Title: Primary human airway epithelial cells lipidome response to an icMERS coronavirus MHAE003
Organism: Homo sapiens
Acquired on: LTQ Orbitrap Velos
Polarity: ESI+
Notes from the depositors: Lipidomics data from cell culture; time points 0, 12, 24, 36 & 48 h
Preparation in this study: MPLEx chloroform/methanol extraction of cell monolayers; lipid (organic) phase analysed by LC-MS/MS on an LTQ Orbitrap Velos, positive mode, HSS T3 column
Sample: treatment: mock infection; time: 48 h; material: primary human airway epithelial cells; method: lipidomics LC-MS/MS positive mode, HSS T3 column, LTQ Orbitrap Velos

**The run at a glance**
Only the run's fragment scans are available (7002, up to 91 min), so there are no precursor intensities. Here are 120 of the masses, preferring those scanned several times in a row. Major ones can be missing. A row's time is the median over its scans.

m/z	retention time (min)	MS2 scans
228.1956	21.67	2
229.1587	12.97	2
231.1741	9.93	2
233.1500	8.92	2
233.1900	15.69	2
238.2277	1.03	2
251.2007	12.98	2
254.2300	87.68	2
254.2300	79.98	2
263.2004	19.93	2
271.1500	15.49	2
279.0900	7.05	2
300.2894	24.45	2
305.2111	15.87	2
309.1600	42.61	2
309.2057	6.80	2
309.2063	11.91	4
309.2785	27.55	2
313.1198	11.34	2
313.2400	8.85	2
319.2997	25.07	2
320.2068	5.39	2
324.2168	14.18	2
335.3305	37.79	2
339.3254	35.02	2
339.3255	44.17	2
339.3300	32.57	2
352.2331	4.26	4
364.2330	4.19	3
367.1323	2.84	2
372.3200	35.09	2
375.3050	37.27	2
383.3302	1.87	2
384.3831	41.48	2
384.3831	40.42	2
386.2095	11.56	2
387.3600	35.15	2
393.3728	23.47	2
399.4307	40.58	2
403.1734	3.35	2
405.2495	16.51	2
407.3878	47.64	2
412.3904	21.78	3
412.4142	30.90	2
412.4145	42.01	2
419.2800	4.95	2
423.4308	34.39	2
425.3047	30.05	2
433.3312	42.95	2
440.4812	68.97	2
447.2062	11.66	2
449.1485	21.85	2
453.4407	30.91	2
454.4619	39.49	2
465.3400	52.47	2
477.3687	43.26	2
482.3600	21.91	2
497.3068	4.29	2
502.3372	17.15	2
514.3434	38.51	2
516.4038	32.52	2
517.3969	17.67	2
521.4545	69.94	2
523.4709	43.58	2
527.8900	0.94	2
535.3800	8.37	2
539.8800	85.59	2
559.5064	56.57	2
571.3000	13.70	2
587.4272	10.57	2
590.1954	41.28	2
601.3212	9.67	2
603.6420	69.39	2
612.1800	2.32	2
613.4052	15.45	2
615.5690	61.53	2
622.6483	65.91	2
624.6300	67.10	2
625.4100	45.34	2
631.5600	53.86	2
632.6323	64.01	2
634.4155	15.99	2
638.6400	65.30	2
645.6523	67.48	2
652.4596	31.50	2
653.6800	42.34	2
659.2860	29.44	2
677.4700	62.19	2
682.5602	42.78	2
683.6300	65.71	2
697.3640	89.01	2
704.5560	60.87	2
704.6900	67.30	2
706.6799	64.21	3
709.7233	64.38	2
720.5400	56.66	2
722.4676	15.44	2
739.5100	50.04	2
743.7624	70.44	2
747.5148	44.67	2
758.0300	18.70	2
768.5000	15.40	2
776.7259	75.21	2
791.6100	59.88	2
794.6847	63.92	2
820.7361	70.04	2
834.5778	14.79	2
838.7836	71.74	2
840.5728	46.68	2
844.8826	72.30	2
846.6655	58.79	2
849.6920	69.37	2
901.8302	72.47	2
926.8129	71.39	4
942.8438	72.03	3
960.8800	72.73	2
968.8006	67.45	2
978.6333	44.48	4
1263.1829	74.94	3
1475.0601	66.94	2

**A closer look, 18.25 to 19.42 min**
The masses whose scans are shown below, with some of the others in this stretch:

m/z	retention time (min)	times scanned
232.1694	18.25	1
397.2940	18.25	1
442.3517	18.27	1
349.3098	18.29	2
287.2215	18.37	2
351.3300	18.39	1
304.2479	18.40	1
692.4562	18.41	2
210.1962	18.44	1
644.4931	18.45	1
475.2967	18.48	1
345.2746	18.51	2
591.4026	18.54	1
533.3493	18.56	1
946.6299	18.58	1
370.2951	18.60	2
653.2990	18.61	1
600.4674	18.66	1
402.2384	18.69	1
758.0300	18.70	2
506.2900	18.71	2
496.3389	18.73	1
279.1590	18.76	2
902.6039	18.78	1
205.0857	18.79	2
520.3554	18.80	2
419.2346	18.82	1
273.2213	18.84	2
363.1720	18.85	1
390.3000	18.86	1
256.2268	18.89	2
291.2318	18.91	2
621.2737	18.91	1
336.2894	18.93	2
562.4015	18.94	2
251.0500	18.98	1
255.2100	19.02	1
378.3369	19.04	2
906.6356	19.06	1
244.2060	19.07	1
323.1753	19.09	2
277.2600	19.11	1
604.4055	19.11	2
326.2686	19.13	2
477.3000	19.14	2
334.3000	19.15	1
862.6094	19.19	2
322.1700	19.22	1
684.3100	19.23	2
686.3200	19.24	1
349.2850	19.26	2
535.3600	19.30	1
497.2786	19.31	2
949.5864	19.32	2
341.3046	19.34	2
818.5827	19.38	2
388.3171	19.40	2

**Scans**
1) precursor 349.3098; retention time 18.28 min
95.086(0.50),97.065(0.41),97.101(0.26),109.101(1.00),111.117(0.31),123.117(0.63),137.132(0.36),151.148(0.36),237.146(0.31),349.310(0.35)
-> Composition C23H41O2+; not identified further. Estimated probability 0.97.
Fragment ions: 95.086 = C7H11+; 97.065 = C6H9O+; 97.101 = C7H13+; 109.101 = C8H13+; 111.117 = C8H15+; 123.117 = C9H15+; 137.132 = C10H17+; 151.148 = C11H19+; 349.310 = C23H41O2+ precursor

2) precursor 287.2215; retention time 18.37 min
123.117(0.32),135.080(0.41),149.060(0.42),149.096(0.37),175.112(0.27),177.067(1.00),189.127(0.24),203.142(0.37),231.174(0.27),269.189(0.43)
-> Best ion formula, uncertain: C16H31O4+. The call may need more than this one scan.

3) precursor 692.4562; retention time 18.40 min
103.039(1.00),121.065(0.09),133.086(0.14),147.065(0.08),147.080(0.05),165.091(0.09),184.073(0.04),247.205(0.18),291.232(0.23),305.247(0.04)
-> Fragments with one fitting formula: 103.039 C4H7O3+. Tentative formulas, best first: C35H66NO12+, score 0.28. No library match.

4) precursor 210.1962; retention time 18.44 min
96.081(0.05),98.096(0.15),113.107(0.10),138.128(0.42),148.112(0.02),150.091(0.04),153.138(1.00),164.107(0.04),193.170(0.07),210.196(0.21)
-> C12H24N3+; most likely C12H23N3 as [M+H]+. No structure assigned. Estimated probability 0.85.
Fragment ions: 96.081 = C6H10N+; 98.096 = C6H12N+; 113.107 = C6H13N2+ (loss of C6H11N); 138.128 = C9H16N+ (loss of C3H8N2); 153.138 = C9H17N2+ (loss of C3H7N); 193.170 = C12H21N2+ (loss of NH3); 210.196 = C12H24N3+ precursor

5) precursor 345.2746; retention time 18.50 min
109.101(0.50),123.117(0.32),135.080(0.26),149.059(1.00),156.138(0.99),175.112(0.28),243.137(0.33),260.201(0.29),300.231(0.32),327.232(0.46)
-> Best ion formula, uncertain: C21H38NaO2+. This ion alone may not settle the call.

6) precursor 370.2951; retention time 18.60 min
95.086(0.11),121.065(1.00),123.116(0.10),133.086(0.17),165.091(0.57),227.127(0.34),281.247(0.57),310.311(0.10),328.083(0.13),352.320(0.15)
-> C21H40NO4+; most likely C21H36O4 as [M+NH4]+. No structure assigned. Estimated probability 0.84.
Fragment ions: 95.086 = C7H11+; 121.065 = C8H9O+; 123.116 = C9H15+; 165.091 = C10H13O2+; 227.127 = C12H19O4+; 281.247 = C18H33O2+ (loss of C3H7NO2)

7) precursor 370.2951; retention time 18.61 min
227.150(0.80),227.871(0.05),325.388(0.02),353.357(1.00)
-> Composition C21H40NO4+; not identified further. This scan alone may not settle the call. Some main peaks are unassigned, so the spectrum may be mixed.

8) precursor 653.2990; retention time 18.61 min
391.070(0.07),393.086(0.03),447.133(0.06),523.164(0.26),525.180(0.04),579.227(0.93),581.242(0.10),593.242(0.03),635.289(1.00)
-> Mass differences fit H2O to 635.289. Tentative formulas, best first: C29H49O16+, score 0.83; C42H41N2O5+, score 0.12. If right, neutral C29H48O16, [M+H]+. Assuming C29H49O16+: peaks explained: 635.289 C29H47O15+, 581.242 C25H41O15+, 579.227 C25H39O15+, 525.180 C21H33O15+, 523.164 C21H31O15+, 447.133 C15H27O15+, 391.070 C11H19O15+. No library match.

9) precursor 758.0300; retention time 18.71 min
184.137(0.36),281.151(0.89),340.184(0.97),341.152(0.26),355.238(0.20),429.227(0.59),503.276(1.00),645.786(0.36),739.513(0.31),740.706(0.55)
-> Likely siloxane background ion. This scan alone may not settle the call. Estimated probability 0.93.

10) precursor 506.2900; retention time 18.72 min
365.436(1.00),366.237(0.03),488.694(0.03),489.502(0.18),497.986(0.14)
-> Composition C24H45NO8P+; not identified further. This scan alone may not settle the call. Some main peaks are unassigned, so the spectrum may be mixed.

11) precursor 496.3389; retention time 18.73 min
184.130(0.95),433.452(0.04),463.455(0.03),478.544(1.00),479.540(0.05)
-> Best ion formula, uncertain: C24H51NO7P+. This scan alone may not settle the call. Some main peaks are unassigned, so the spectrum may be mixed.

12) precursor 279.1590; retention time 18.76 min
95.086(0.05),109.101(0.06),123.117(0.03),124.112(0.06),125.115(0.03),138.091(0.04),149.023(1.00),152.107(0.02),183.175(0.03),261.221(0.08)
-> C16H23O4+; most likely C16H22O4 as [M+H]+. No structure assigned. Estimated probability 0.96.
Fragment ions: 95.086 = C7H11+; 109.101 = C8H13+; 149.023 = C8H5O3+

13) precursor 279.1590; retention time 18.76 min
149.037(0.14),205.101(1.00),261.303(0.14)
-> Composition C16H23O4+; not identified further. This scan alone may not settle the call.

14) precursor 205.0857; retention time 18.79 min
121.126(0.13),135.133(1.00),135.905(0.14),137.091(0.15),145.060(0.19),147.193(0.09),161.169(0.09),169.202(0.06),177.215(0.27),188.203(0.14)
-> Composition C12H13O3+; not identified further. This scan alone may not settle the call. Some main peaks are unassigned, so the spectrum may be mixed.

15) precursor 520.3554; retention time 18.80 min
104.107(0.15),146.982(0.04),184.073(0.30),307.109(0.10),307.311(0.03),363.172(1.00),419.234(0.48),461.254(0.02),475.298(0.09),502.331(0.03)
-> Best ion formula, uncertain: C30H51NO4P+. Estimated probability 0.75.
Fragment ions: 184.073 = C5H15NO4P+; 307.109 = C16H20O4P+; 363.172 = C20H28O4P+; 419.234 = C24H36O4P+; 475.298 = C28H44O4P+ (loss of C2H7N)

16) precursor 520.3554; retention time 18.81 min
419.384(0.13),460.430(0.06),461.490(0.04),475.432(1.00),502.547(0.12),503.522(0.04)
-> Best ion formula, uncertain: C30H51NO4P+. This scan alone may not settle the call. Some main peaks are unassigned, so the spectrum may be mixed.

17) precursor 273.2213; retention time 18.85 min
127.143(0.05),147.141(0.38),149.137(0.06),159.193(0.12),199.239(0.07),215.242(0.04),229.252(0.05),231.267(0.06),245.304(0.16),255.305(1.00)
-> Composition C19H29O+; not identified further. This scan alone may not settle the call. Some main peaks are unassigned, so the spectrum may be mixed.

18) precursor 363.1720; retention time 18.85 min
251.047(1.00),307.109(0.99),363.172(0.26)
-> C20H28O4P+; most likely C20H27O4P as [M+H]+. No structure assigned. Estimated probability 0.72.
Ranked candidates for C20H27O4P [M+H]+: bis(4-tert-butylphenyl) hydrogen phosphate, CC(C)(C)c1ccc(OP(=O)(O)Oc2ccc(C(C)(C)C)cc2)cc1: 0.28; bis(2-tert-butylphenyl) hydrogen phosphate, CC(C)(C)c1ccccc1OP(=O)(O)Oc1ccccc1C(C)(C)C: 0.08; something else: 0.64
Fragment ions: 251.047 = C12H12O4P+; 307.109 = C16H20O4P+ (loss of C4H8); 363.172 = C20H28O4P+ precursor

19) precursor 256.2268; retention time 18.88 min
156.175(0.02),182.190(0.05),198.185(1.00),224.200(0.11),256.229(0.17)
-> C15H30NO2+; most likely C15H29NO2 as [M+H]+. No structure assigned. Estimated probability 0.85.
Fragment ions: 182.190 = C12H24N+ (loss of C3H6O2); 198.185 = C12H24NO+ (loss of C3H6O); 224.200 = C14H26NO+ (loss of CH4O); 256.229 = C15H30NO2+ precursor

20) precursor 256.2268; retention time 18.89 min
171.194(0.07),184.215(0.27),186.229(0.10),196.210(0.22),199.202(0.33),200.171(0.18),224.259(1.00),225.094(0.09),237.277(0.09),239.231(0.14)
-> Best ion formula, uncertain: C15H30NO2+. Some main peaks are unassigned, so the spectrum may be mixed.

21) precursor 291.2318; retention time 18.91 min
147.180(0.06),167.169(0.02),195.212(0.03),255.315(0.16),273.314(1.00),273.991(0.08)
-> Composition C19H31O2+; not identified further. This scan alone may not settle the call. Some main peaks are unassigned, so the spectrum may be mixed.

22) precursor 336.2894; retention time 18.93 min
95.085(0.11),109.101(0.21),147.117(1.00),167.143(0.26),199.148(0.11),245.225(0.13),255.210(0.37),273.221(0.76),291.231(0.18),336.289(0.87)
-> Composition C21H38NO2+; not identified further. Estimated probability 1.00.
Fragment ions: 95.085 = C7H11+; 109.101 = C8H13+; 147.117 = C11H15+; 167.143 = C11H19O+; 245.225 = C18H29+ (loss of C3H9NO2); 255.210 = C19H27+; 273.221 = C19H29O+; 291.231 = C19H31O2+ (loss of C2H7N); 336.289 = C21H38NO2+ precursor

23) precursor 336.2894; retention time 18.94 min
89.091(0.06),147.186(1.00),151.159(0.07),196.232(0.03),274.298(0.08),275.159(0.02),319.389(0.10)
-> Best ion formula, uncertain: C21H38NO2+. Some main peaks are unassigned, so the spectrum may be mixed.

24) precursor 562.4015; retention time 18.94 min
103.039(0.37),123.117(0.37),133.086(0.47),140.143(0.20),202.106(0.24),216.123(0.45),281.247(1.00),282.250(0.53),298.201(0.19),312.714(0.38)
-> Fragments with one fitting formula: 140.143 C9H18N+, 123.117 C9H15+, 103.039 C4H7O3+. Formula: undetermined. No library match.

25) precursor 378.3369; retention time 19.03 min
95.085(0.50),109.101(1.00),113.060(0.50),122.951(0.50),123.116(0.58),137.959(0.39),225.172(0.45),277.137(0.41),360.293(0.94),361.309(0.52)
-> Composition C24H44NO2+; not identified further.

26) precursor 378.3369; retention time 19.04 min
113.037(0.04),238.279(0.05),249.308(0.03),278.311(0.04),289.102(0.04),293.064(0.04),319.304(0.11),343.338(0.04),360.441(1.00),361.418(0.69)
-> Composition C24H44NO2+; not identified further. This scan alone may not settle the call. Some main peaks are unassigned, so the spectrum may be mixed.

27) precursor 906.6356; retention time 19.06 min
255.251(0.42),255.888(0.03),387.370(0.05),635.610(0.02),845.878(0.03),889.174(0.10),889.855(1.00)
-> Best ion formula, uncertain: C44H92NO17+. This scan alone may not settle the call. Some main peaks are unassigned, so the spectrum may be mixed.

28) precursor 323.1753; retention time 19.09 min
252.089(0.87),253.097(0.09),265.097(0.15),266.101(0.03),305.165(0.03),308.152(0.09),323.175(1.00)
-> [M+H]+ of C20H22N2O2; a weak lead is 1-(methylamino)-4-(pentylamino)anthracene-9,10-dione, CCCCCNc1ccc(NC)c2c1C(=O)c1ccccc1C2=O or something close to it. Estimated probability 0.52.
Ranked candidates for C20H22N2O2 [M+H]+: 1-(methylamino)-4-(pentylamino)anthracene-9,10-dione, CCCCCNc1ccc(NC)c2c1C(=O)c1ccccc1C2=O: 0.13; something else: 0.87
Fragment ions: 252.089 = C15H12N2O2+•; 253.097 = C15H13N2O2+ (loss of C5H10); 265.097 = C16H13N2O2+ (loss of C4H10); 308.152 = C19H20N2O2+•; 323.175 = C20H23N2O2+ precursor

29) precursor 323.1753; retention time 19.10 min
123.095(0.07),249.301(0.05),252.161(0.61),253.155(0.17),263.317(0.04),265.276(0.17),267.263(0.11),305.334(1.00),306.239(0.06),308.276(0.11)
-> Composition C20H23N2O2+; not identified further. This scan alone may not settle the call.

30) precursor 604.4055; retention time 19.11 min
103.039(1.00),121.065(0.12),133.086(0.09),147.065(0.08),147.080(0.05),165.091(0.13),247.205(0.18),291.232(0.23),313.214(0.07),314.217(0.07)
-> Tentatively CCCCCCCCCc1ccc(OCCOCCOCCOCCOCCOCCOCCOCC(=O)O)cc1 (C31H54O10, [M+NH4]+). Estimated probability 0.64.
Ranked candidates for C31H54O10 [M+NH4]+: CCCCCCCCCc1ccc(OCCOCCOCCOCCOCCOCCOCCOCC(=O)O)cc1: 0.64; CCC(C)CCC(CC)c1ccc(OCCOCCOCCOCCOCCOCCOCCOCC(=O)O)cc1: 0.06; something else: 0.30
Fragment ions: 103.039 = C4H7O3+; 121.065 = C8H9O+; 133.086 = C6H13O3+; 147.065 = C6H11O4+; 147.080 = C10H11O+; 165.091 = C10H13O2+; 247.205 = C17H27O+; 291.232 = C19H31O2+

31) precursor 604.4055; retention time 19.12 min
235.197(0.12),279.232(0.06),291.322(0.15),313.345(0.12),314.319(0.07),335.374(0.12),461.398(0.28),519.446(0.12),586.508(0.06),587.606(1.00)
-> Best ion formula, uncertain: C31H58NO10+. This scan alone may not settle the call. Some main peaks are unassigned, so the spectrum may be mixed.

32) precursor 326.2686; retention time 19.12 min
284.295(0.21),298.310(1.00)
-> Best ion formula, uncertain: C19H36NO3+. This scan alone may not settle the call.

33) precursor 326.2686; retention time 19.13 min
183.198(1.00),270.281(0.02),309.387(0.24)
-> Best ion formula, uncertain: C19H36NO3+. Estimated probability 0.71.

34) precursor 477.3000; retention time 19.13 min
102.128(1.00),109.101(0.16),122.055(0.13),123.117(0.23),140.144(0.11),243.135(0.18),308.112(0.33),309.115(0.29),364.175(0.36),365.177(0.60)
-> Fragments with one fitting formula: 140.144 C9H18N+, 123.117 C9H15+, 109.101 C8H13+, 102.128 C6H16N+. Formula: undetermined. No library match.

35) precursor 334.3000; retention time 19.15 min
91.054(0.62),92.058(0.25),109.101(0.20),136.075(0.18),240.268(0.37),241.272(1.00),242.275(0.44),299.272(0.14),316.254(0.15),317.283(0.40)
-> Fragments with one fitting formula: 109.101 C8H13+, 91.054 C7H7+. Formula: undetermined. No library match.

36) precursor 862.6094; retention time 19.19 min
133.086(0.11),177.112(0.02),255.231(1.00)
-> Likely CCCCCCCCCCCCCC(=O)OCCOCCOCCOCCOCCOCCOCCOCCOCCOCCOCCOCCOCCOCCO or a close isomer (C42H84O16, [M+NH4]+). Estimated probability 0.76.
Fragment ions: 133.086 = C6H13O3+; 255.231 = C16H31O2+

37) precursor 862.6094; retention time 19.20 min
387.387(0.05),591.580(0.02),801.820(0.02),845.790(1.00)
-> Best ion formula, uncertain: C42H88NO16+. This scan alone may not settle the call. Some main peaks are unassigned, so the spectrum may be mixed.

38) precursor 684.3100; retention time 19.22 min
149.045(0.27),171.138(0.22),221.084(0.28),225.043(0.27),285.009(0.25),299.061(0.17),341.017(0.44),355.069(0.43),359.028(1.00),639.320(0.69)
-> Likely siloxane background ion. Estimated probability 0.95.

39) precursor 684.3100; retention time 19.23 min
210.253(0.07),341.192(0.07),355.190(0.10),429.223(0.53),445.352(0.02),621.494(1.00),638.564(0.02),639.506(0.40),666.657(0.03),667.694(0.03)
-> Likely siloxane background ion. This scan alone may not settle the call. Estimated probability 0.93.

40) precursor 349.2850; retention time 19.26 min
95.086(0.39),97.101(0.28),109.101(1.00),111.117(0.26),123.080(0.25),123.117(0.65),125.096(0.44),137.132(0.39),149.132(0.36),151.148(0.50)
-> Fragments with one fitting formula: 151.148 C11H19+, 149.132 C11H17+, 137.132 C10H17+, 123.117 C9H15+, 111.117 C8H15+, 109.101 C8H13+, 97.101 C7H13+, 95.086 C7H11+. Tentative formulas, best first: C21H37N2O2+, score 0.32. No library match.

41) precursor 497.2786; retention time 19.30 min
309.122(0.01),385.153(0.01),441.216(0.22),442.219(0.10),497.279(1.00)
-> C28H43NaO4P+; most likely C28H43O4P as [M+Na]+. No structure assigned. This ion alone may not settle the call. Estimated probability 0.83.
Fragment ions: 441.216 = C24H35NaO4P+ (loss of C4H8); 497.279 = C28H43NaO4P+ precursor

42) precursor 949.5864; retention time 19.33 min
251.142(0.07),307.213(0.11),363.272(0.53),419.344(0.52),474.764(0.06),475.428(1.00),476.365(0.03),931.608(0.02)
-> Best ion formula, uncertain: C56H87O8P2+. This scan alone may not settle the call. Estimated probability 0.74.
Ranked candidates for C28H43O4P [2M+H]+: bis(2,4-ditert-butylphenyl) hydrogen phosphate, CC(C)(C)c1ccc(OP(=O)(O)Oc2ccc(C(C)(C)C)cc2C(C)(C)C)c(C(C)(C)C)c1: 0.29; bis(2,6-ditert-butylphenyl) hydrogen phosphate, CC(C)(C)c1cccc(C(C)(C)C)c1OP(=O)(O)Oc1c(C(C)(C)C)cccc1C(C)(C)C: 0.03; something else: 0.68
Fragment ions: 251.142 = C18H19O+

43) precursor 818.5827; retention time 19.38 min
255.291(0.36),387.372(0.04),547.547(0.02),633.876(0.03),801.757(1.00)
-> Composition C40H84NO15+; not identified further. This scan alone may not settle the call. Some main peaks are unassigned, so the spectrum may be mixed.

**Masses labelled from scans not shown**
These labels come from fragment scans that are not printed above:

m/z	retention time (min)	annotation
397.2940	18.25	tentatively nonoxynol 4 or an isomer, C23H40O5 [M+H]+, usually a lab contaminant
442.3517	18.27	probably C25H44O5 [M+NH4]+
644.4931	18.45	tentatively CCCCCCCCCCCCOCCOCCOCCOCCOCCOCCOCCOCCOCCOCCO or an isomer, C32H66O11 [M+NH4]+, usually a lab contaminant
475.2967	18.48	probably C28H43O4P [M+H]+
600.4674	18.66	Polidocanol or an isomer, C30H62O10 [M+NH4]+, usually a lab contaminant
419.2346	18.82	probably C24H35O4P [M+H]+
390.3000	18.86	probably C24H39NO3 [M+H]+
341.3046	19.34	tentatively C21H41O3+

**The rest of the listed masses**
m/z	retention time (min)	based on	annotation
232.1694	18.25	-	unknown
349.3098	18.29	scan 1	C23H41O2+
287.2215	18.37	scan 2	tentatively C16H31O4+
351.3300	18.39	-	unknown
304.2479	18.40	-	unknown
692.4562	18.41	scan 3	unknown
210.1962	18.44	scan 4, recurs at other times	probably C12H23N3 [M+H]+ (perhaps background, or a peak's tail)
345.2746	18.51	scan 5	tentatively C21H38NaO2+
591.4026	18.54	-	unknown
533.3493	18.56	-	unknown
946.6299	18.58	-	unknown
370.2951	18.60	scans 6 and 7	probably C21H36O4 [M+NH4]+
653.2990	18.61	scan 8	unknown
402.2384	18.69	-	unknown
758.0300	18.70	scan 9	probably a siloxane background ion
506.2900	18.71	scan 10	probably C24H45NO8P+ (the spectrum may be mixed)
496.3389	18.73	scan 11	tentatively C24H51NO7P+ (the spectrum may be mixed)
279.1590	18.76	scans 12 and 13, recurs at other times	probably C16H22O4 [M+H]+ (perhaps background, or a peak's tail)
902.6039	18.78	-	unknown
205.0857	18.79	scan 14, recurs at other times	probably C12H13O3+ (the spectrum may be mixed) (perhaps background, or a peak's tail)
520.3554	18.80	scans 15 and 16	tentatively C30H51NO4P+
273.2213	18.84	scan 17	probably C19H29O+ (the spectrum may be mixed)
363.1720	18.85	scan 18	probably C20H27O4P [M+H]+
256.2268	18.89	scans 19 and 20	probably C15H29NO2 [M+H]+
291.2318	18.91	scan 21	probably C19H31O2+ (the spectrum may be mixed)
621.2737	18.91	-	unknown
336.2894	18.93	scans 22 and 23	C21H38NO2+
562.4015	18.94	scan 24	unknown
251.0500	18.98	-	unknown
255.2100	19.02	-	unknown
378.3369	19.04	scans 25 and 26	probably C24H44NO2+
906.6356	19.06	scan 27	tentatively C44H92NO17+ (the spectrum may be mixed)
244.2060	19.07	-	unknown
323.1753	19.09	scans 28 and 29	tentatively 1-(methylamino)-4-(pentylamino)anthracene-9,10-dione or an isomer, C20H22N2O2 [M+H]+
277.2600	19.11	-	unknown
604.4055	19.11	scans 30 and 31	tentatively CCCCCCCCCc1ccc(OCCOCCOCCOCCOCCOCCOCCOCC(=O)O)cc1, C31H54O10 [M+NH4]+, usually a lab contaminant
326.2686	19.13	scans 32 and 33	tentatively C19H36NO3+
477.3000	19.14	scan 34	unknown
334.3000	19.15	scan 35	unknown
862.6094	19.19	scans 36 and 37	likely CCCCCCCCCCCCCC(=O)OCCOCCOCCOCCOCCOCCOCCOCCOCCOCCOCCOCCOCCOCCO or an isomer, C42H84O16 [M+NH4]+, usually a lab contaminant
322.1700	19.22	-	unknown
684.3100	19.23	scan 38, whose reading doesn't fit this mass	unknown
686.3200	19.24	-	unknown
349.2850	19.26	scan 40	unknown
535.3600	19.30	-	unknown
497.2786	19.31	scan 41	probably C28H43O4P [M+Na]+
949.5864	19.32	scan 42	tentatively C56H87O8P2+
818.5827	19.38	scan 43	probably C40H84NO15+ (the spectrum may be mixed)
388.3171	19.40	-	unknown